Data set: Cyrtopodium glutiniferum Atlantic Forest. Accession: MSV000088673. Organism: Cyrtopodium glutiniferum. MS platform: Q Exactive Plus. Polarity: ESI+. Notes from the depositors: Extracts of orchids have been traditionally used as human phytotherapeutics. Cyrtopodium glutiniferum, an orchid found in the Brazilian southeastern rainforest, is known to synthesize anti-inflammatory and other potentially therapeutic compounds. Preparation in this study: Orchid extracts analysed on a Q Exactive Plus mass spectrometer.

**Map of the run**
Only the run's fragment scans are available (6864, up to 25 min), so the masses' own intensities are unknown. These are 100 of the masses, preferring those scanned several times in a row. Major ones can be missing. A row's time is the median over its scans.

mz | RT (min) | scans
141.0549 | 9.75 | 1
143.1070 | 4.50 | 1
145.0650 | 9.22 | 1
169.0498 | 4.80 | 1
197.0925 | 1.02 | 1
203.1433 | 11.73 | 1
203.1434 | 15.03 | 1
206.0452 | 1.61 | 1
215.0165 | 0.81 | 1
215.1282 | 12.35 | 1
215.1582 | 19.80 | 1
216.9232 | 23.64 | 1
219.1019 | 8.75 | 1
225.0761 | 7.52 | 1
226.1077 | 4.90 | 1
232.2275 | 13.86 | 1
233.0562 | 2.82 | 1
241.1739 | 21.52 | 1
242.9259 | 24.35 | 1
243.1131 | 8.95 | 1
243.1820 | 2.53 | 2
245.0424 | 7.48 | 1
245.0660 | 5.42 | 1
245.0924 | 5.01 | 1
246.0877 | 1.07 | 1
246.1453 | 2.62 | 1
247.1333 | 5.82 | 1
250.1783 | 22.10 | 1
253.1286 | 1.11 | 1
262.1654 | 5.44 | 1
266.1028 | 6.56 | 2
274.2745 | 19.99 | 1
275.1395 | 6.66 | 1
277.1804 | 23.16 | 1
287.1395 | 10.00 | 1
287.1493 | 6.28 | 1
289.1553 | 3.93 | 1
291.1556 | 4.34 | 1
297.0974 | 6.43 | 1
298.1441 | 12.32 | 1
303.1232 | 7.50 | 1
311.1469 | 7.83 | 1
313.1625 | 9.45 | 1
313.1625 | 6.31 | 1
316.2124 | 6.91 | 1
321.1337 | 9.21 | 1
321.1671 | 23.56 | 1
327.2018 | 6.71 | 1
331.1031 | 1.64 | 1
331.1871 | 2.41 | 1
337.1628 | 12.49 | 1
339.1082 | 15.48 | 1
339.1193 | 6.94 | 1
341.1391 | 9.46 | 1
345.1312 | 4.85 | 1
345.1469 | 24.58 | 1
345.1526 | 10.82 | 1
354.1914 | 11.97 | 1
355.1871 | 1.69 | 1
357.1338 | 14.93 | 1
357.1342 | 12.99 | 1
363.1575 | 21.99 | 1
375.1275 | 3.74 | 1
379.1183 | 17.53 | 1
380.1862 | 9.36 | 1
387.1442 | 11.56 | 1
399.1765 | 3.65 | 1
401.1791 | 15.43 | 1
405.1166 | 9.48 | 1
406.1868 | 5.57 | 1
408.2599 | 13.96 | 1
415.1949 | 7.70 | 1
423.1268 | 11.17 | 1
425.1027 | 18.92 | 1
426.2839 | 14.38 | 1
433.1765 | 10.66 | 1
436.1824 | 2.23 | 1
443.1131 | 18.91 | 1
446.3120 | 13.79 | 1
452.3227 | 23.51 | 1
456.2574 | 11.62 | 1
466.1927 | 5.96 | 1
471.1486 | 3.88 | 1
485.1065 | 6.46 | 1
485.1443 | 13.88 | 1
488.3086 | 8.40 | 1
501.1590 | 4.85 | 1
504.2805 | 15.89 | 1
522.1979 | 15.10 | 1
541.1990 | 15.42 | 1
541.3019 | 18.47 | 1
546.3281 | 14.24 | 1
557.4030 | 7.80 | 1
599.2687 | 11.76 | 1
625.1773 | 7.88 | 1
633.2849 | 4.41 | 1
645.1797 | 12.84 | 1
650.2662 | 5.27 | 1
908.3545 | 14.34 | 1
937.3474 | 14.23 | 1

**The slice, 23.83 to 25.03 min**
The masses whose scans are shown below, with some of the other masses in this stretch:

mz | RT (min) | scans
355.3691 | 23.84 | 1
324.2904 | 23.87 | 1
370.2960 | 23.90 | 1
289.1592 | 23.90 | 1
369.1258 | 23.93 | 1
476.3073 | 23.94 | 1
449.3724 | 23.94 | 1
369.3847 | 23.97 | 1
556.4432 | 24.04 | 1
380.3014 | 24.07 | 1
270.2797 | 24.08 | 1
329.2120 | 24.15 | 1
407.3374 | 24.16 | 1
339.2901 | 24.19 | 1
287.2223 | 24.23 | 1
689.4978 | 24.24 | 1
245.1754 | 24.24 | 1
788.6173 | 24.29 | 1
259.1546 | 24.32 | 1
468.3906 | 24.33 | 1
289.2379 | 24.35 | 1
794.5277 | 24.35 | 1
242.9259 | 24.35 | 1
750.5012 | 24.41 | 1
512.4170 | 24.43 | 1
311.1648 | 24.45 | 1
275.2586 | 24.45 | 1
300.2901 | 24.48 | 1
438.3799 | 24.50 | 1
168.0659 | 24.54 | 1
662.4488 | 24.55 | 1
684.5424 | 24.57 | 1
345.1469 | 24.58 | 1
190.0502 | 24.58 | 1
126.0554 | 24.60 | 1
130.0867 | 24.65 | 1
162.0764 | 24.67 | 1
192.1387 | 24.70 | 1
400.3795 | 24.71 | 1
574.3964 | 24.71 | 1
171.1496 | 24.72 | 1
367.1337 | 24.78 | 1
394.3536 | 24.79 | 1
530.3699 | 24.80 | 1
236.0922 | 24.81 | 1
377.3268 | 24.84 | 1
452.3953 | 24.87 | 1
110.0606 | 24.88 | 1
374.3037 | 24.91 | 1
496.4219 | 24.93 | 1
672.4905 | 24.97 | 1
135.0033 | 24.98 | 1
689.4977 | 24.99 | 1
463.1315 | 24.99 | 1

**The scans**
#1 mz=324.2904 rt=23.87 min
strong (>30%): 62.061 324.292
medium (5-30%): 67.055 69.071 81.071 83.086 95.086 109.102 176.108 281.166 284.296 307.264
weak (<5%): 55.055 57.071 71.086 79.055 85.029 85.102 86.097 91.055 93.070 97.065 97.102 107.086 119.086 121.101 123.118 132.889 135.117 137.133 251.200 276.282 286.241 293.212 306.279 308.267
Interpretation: [M+H]+ of NAE 18:2, C20H37NO2.
Peaks: m/z 324.292 precursor; m/z 307.264 C20H35O2+; m/z 109.102 C8H13+; m/z 95.086 C7H11+; m/z 83.086 C6H11+; m/z 81.071 C6H9+; m/z 69.071 C5H9+; m/z 67.055 C5H7+; m/z 62.061 C2H8NO+

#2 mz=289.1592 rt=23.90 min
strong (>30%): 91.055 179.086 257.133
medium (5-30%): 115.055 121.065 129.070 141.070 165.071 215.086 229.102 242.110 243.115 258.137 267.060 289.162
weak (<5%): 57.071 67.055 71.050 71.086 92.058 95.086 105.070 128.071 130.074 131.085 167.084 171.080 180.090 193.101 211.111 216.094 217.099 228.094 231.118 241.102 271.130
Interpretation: Ion formula C21H21O+; adduct and structure open.
Peaks: m/z 289.162 precursor; m/z 257.133 C20H17+; m/z 242.110 C19H14+•; m/z 229.102 C18H13+; m/z 215.086 C17H11+; m/z 179.086 C14H11+; m/z 165.071 C13H9+; m/z 141.070 C11H9+; m/z 129.070 C10H9+; m/z 121.065 C8H9O+; m/z 115.055 C9H7+; m/z 91.055 C7H7+; m/z 71.050 C4H7O+

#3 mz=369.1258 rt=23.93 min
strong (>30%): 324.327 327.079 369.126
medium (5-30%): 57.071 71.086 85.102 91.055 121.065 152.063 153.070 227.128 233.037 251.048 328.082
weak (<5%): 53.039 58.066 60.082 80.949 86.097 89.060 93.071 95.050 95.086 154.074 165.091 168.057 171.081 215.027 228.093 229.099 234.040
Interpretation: Ion C21H22O4P+, likely [M+H]+ of C21H21O4P; structure open. Likely class: Organic phosphoric acids and derivatives.
Peaks: m/z 369.126 precursor; m/z 327.079 C18H16O4P+; m/z 251.048 C12H12O4P+; m/z 233.037 C12H10O3P+; m/z 153.070 C12H9+; m/z 121.065 C8H9O+; m/z 91.055 C7H7+; m/z 85.102 C6H13+; m/z 71.086 C5H11+; m/z 57.071 C4H9+

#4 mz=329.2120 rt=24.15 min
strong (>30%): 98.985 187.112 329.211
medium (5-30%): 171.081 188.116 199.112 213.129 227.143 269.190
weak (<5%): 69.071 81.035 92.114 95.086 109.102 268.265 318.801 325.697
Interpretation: Ion C21H29O3+, likely [M+H]+ of C21H28O3; structure open. Likely class: Prenol lipids.
Peaks: m/z 329.211 precursor; m/z 213.129 C15H17O+; m/z 199.112 C14H15O+; m/z 187.112 C13H15O+; m/z 171.081 C12H11O+
Ranked candidates for C21H28O3 [M+H]+: methyl 7-oxodehydroabietate, COC(=O)C1(C)CCCC2(C)c3ccc(C(C)C)cc3C(=O)CC12, p=0.49; COC(=O)C1(C)CCCC2(C)c3cc(O)c(C(C)C)cc3C=CC12, p=0.14; C=C(C)c1cc(O)cc2c1CCC1C(C)(C(=O)OC)CCCC21C, p=0.06; something else, p=0.31

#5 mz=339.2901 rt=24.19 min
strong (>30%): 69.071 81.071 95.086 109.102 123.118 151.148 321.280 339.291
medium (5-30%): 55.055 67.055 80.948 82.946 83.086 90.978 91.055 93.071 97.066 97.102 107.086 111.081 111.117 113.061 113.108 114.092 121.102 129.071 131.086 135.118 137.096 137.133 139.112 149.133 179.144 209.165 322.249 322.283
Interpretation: Ion formula C21H39O3+; adduct and structure open.
Peaks: m/z 339.291 precursor; m/z 321.280 C21H37O2+; m/z 179.144 C12H19O+; m/z 151.148 C11H19+; m/z 149.133 C11H17+; m/z 139.112 C9H15O+; m/z 137.133 C10H17+; m/z 137.096 C9H13O+; m/z 135.118 C10H15+; m/z 131.086 C10H11+; m/z 129.071 C10H9+; m/z 123.118 C9H15+; m/z 121.102 C9H13+; m/z 113.061 C6H9O2+; m/z 111.117 C8H15+; m/z 111.081 C7H11O+; m/z 109.102 C8H13+; m/z 107.086 C8H11+; m/z 97.102 C7H13+; m/z 97.066 C6H9O+; m/z 95.086 C7H11+; m/z 93.071 C7H9+; m/z 91.055 C7H7+; m/z 83.086 C6H11+; m/z 81.071 C6H9+; m/z 69.071 C5H9+; m/z 67.055 C5H7+; m/z 55.055 C4H7+

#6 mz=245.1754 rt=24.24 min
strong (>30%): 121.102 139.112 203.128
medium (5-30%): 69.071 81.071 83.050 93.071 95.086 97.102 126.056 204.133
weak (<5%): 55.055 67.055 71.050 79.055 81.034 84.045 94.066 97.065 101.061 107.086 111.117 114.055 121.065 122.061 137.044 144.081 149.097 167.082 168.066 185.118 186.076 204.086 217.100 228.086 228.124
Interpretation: Ion C13H25O4+, likely [M+H]+ of C13H24O4; structure open. Likely class: Fatty Acyls.
Peaks: m/z 203.128 C10H19O4+; m/z 149.097 C10H13O+; m/z 139.112 C9H15O+; m/z 121.102 C9H13+; m/z 111.117 C8H15+; m/z 107.086 C8H11+; m/z 97.102 C7H13+; m/z 97.065 C6H9O+; m/z 95.086 C7H11+; m/z 93.071 C7H9+; m/z 83.050 C5H7O+; m/z 81.071 C6H9+; m/z 81.034 C5H5O+; m/z 79.055 C6H7+; m/z 69.071 C5H9+; m/z 67.055 C5H7+

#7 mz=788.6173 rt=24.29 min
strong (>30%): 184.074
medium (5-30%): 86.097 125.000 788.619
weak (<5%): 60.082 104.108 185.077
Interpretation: Fragments are those of a phosphatidylcholine. Mass fits PC 36:1, C44H86NO8P, as [M+H]+.
Peaks: m/z 788.619 precursor; m/z 184.074 C5H15NO4P+; m/z 125.000 C2H6O4P+; m/z 86.097 C5H12N+; m/z 60.082 C3H10N+

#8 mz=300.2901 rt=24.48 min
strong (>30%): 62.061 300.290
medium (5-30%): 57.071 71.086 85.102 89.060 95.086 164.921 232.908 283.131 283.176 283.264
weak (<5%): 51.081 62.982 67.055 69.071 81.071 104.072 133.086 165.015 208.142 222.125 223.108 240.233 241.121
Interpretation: Lipid: NAE 16:0 (C18H37NO2, [M+H]+).
Peaks: m/z 300.290 precursor; m/z 283.264 C18H35O2+; m/z 240.233 C15H30NO+; m/z 95.086 C7H11+; m/z 85.102 C6H13+; m/z 71.086 C5H11+; m/z 62.061 C2H8NO+; m/z 57.071 C4H9+

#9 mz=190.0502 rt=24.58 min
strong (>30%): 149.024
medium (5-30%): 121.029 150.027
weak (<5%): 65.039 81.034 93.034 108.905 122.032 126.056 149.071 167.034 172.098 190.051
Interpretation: Ion formula C10H8NO3+; adduct and structure open.
Peaks: m/z 190.051 precursor; m/z 149.024 C8H5O3+; m/z 121.029 C7H5O2+

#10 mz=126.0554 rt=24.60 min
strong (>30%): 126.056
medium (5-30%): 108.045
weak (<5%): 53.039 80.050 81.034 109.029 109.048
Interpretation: Ion formula C6H8NO2+; adduct and structure open. Possibly formed in the source.
Peaks: m/z 126.056 precursor; m/z 109.029 C6H5O2+; m/z 108.045 C6H6NO+; m/z 81.034 C5H5O+; m/z 80.050 C5H6N+; m/z 53.039 C4H5+

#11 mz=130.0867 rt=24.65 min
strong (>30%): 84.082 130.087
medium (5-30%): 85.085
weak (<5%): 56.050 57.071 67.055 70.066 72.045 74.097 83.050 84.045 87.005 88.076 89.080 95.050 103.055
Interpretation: Ion C6H12NO2+, likely [M+H]+ of C6H11NO2; structure open.
Peaks: m/z 130.087 precursor; m/z 84.082 C5H10N+

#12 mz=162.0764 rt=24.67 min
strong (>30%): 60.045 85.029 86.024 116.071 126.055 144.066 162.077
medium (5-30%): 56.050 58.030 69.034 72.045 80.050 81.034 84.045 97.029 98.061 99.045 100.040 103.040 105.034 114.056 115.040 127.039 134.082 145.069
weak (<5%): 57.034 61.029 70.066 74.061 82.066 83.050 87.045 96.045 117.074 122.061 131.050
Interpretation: Ion formula C6H12NO4+; adduct and structure open.
Peaks: m/z 162.077 precursor; m/z 144.066 C6H10NO3+; m/z 134.082 C5H12NO3+; m/z 127.039 C6H7O3+; m/z 126.055 C6H8NO2+; m/z 116.071 C5H10NO2+; m/z 115.040 C5H7O3+; m/z 114.056 C5H8NO2+; m/z 103.040 C4H7O3+; m/z 100.040 C4H6NO2+; m/z 99.045 C5H7O2+; m/z 98.061 C5H8NO+; m/z 97.029 C5H5O2+; m/z 96.045 C5H6NO+; m/z 86.024 C3H4NO2+; m/z 85.029 C4H5O2+; m/z 84.045 C4H6NO+; m/z 83.050 C5H7O+; m/z 81.034 C5H5O+; m/z 80.050 C5H6N+; m/z 74.061 C3H8NO+; m/z 72.045 C3H6NO+; m/z 70.066 C4H8N+; m/z 69.034 C4H5O+; m/z 61.029 C2H5O2+; m/z 60.045 C2H6NO+; m/z 58.030 C2H4NO+; m/z 56.050 C3H6N+
Ranked candidates: 2-amino-3,4,5,6-tetrahydroxyhexanal, NC(C=O)C(O)C(O)C(O)CO as [M+H-H2O]+, p=0.11; Glucosamine, NC1C(O)OC(CO)C(O)C1O as [M+H-H2O]+, p=0.05; 3-amino-2,3-dideoxy-scyllo-inosose, NC1CC(=O)C(O)C(O)C1O as [M+H]+, p=0.03; something else, p=0.81

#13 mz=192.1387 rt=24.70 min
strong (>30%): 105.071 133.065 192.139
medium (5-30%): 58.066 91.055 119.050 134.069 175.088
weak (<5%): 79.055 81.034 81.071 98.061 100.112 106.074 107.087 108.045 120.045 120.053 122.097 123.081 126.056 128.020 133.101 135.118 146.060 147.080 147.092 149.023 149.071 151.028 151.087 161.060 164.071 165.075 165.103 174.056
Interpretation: Ion formula C12H18NO+; adduct and structure open.
Peaks: m/z 192.139 precursor; m/z 133.065 C9H9O+; m/z 122.097 C8H12N+; m/z 119.050 C8H7O+; m/z 108.045 C6H6NO+; m/z 105.071 C8H9+; m/z 91.055 C7H7+; m/z 58.066 C3H8N+

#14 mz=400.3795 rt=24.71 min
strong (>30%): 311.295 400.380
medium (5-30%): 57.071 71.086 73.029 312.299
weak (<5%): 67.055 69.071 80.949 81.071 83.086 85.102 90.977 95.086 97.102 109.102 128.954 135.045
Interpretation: Ion C24H50NO3+, likely [M]+ of C24H50NO3; structure open.
Peaks: m/z 400.380 precursor; m/z 311.295 C20H39O2+; m/z 95.086 C7H11+; m/z 85.102 C6H13+; m/z 81.071 C6H9+; m/z 73.029 C3H5O2+; m/z 71.086 C5H11+; m/z 57.071 C4H9+
Ranked candidates for C24H50NO3 [M]+: 2-hydroxyethyl-dimethyl-(2-octadecanoyloxyethyl)azanium, CCCCCCCCCCCCCCCCCC(=O)OCC[N+](C)(C)CCO, p=0.49; something else, p=0.51

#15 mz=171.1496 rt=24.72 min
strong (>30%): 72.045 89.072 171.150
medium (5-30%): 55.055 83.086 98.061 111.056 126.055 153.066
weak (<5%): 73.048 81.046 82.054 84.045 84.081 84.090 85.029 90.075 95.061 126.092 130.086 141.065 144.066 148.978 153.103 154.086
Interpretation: Ion C9H19N2O+, likely [M+H]+ of C9H18N2O; structure open.
Peaks: m/z 171.150 precursor; m/z 98.061 C5H8NO+; m/z 89.072 C3H9N2O+; m/z 83.086 C6H11+; m/z 72.045 C3H6NO+; m/z 55.055 C4H7+
Ranked candidates for C9H18N2O [M+H]+: 3-Cyclohexyl-1,1-dimethylurea, CN(C)C(=O)NC1CCCCC1, p=0.20; something else, p=0.80

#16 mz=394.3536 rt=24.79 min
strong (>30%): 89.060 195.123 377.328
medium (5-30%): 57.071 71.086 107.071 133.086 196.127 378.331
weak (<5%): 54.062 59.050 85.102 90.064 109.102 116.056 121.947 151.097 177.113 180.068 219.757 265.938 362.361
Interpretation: Ion C21H48NO5+, likely [M+NH4]+ of C21H44O5; structure open. Likely class: Organooxygen compounds.
Peaks: m/z 377.328 C21H45O5+; m/z 195.123 C8H19O5+; m/z 107.071 C4H11O3+; m/z 85.102 C6H13+; m/z 71.086 C5H11+; m/z 57.071 C4H9+

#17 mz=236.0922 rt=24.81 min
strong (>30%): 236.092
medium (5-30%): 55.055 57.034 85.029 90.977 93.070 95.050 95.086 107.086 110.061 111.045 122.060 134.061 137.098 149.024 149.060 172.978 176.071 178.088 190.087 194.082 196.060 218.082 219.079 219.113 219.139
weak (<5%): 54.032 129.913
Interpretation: Ion formula C12H14NO4+; adduct and structure open.
Peaks: m/z 236.092 precursor; m/z 218.082 C12H12NO3+; m/z 194.082 C10H12NO3+; m/z 190.087 C11H12NO2+; m/z 178.088 C10H12NO2+; m/z 176.071 C10H10NO2+; m/z 149.060 C9H9O2+; m/z 149.024 C8H5O3+; m/z 137.098 C9H13O+; m/z 134.061 C8H8NO+; m/z 122.060 C7H8NO+; m/z 111.045 C6H7O2+; m/z 110.061 C6H8NO+; m/z 107.086 C8H11+; m/z 95.086 C7H11+; m/z 95.050 C6H7O+; m/z 93.070 C7H9+; m/z 85.029 C4H5O2+; m/z 57.034 C3H5O+; m/z 55.055 C4H7+

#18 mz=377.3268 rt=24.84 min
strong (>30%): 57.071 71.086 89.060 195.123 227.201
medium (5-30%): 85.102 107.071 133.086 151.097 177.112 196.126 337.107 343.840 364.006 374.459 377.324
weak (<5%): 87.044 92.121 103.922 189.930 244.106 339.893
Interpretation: Elutes with scan 16, and the two masses fit one molecule, C21H44O5, as [M+NH4]+ there and [M+H]+ here. Tentatively 2-[2-[2-(2-tridecoxyethoxy)ethoxy]ethoxy]ethanol, CCCCCCCCCCCCCOCCOCCOCCOCCO or a related isomer (C21H44O5, [M+H]+).
Peaks: m/z 377.324 precursor; m/z 195.123 C8H19O5+; m/z 151.097 C6H15O4+; m/z 107.071 C4H11O3+; m/z 87.044 C4H7O2+; m/z 85.102 C6H13+; m/z 71.086 C5H11+; m/z 57.071 C4H9+
Ranked candidates for C21H44O5 [M+H]+: 2-[2-[2-(2-tridecoxyethoxy)ethoxy]ethoxy]ethanol, CCCCCCCCCCCCCOCCOCCOCCOCCO, p=0.34; something else, p=0.66

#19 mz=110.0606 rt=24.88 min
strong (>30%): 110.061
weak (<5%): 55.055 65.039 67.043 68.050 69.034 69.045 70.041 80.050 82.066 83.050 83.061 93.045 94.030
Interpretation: Ion formula C6H8NO+; adduct and structure open.
Peaks: m/z 110.061 precursor; m/z 94.030 C5H4NO+; m/z 83.050 C5H7O+; m/z 82.066 C5H8N+; m/z 80.050 C5H6N+; m/z 69.034 C4H5O+; m/z 68.050 C4H6N+; m/z 65.039 C5H5+; m/z 55.055 C4H7+

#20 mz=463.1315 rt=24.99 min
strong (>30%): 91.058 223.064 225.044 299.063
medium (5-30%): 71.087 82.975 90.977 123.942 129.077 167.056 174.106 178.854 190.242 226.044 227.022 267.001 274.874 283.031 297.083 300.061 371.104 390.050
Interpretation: Reads as siloxane background ion.

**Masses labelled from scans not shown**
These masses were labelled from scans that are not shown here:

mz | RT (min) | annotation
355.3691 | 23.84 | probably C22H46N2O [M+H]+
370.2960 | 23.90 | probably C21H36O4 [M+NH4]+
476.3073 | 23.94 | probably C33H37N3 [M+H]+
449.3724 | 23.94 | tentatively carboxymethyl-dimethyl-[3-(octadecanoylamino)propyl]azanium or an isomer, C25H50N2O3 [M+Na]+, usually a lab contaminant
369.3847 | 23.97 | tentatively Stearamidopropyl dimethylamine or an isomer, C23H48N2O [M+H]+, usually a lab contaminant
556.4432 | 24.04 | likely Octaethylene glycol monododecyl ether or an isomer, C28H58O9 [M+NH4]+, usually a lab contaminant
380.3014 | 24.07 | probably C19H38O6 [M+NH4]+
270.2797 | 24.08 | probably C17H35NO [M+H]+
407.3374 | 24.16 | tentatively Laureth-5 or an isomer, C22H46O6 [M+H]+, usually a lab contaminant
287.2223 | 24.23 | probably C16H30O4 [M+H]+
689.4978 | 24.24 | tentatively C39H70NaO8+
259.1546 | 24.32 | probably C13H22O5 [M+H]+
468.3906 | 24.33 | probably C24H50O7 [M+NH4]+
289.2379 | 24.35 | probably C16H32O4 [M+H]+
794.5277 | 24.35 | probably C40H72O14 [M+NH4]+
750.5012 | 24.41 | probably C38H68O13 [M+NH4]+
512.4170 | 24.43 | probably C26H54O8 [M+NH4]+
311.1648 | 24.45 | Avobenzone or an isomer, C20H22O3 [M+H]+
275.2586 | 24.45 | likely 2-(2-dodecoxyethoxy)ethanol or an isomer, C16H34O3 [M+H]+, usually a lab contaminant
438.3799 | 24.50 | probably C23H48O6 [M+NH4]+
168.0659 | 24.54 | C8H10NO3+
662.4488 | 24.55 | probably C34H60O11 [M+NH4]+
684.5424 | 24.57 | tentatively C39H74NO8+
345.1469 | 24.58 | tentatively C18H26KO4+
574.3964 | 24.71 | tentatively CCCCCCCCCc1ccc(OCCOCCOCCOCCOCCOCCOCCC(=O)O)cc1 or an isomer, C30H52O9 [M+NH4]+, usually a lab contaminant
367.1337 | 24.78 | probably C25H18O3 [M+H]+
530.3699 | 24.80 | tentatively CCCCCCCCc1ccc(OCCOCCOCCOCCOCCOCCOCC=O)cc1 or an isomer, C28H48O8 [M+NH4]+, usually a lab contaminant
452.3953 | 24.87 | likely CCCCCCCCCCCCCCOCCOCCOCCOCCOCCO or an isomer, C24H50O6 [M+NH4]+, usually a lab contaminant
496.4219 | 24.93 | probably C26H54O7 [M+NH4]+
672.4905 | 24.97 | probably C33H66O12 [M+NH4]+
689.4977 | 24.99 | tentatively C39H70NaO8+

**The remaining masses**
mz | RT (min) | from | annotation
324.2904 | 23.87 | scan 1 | NAE 18:2, C20H37NO2 [M+H]+
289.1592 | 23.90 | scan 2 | C21H21O+
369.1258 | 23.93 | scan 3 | probably C21H21O4P [M+H]+
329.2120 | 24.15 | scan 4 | probably C21H28O3 [M+H]+
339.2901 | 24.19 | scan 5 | C21H39O3+
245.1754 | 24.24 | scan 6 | probably C13H24O4 [M+H]+
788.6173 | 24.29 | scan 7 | PC 36:1, C44H86NO8P [M+H]+
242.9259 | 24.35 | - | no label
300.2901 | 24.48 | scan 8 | NAE 16:0, C18H37NO2 [M+H]+
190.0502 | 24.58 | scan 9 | C10H8NO3+
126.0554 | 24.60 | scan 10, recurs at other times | C6H8NO2+ (perhaps background, or a peak's tail)
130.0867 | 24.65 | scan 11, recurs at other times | probably C6H11NO2 [M+H]+ (perhaps background, or a peak's tail)
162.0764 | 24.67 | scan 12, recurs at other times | C6H12NO4+ (perhaps background, or a peak's tail)
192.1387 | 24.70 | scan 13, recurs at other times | C12H18NO+ (perhaps background, or a peak's tail)
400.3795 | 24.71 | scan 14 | probably C24H50NO3 [M]+
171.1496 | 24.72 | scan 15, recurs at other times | probably C9H18N2O [M+H]+ (perhaps background, or a peak's tail)
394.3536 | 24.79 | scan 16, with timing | probably [M+NH4]+ of the molecule that gives 377.3268 (C21H44O5), usually a lab contaminant
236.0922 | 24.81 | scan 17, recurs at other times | C12H14NO4+ (perhaps background, or a peak's tail)
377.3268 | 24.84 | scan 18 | tentatively 2-[2-[2-(2-tridecoxyethoxy)ethoxy]ethoxy]ethanol or an isomer, C21H44O5 [M+H]+, usually a lab contaminant
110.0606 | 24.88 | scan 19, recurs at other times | C6H8NO+ (perhaps background, or a peak's tail)
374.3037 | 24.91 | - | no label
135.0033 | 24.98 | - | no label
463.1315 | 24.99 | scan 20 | probably a siloxane background ion

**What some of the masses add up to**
- At 24.84 min, 2 masses probably come from one molecule, tentatively 2-[2-[2-(2-tridecoxyethoxy)ethoxy]ethoxy]ethanol or an isomer (C21H44O5), usually a lab contaminant: 377.3268 [M+H]+ and 394.3536 [M+NH4]+.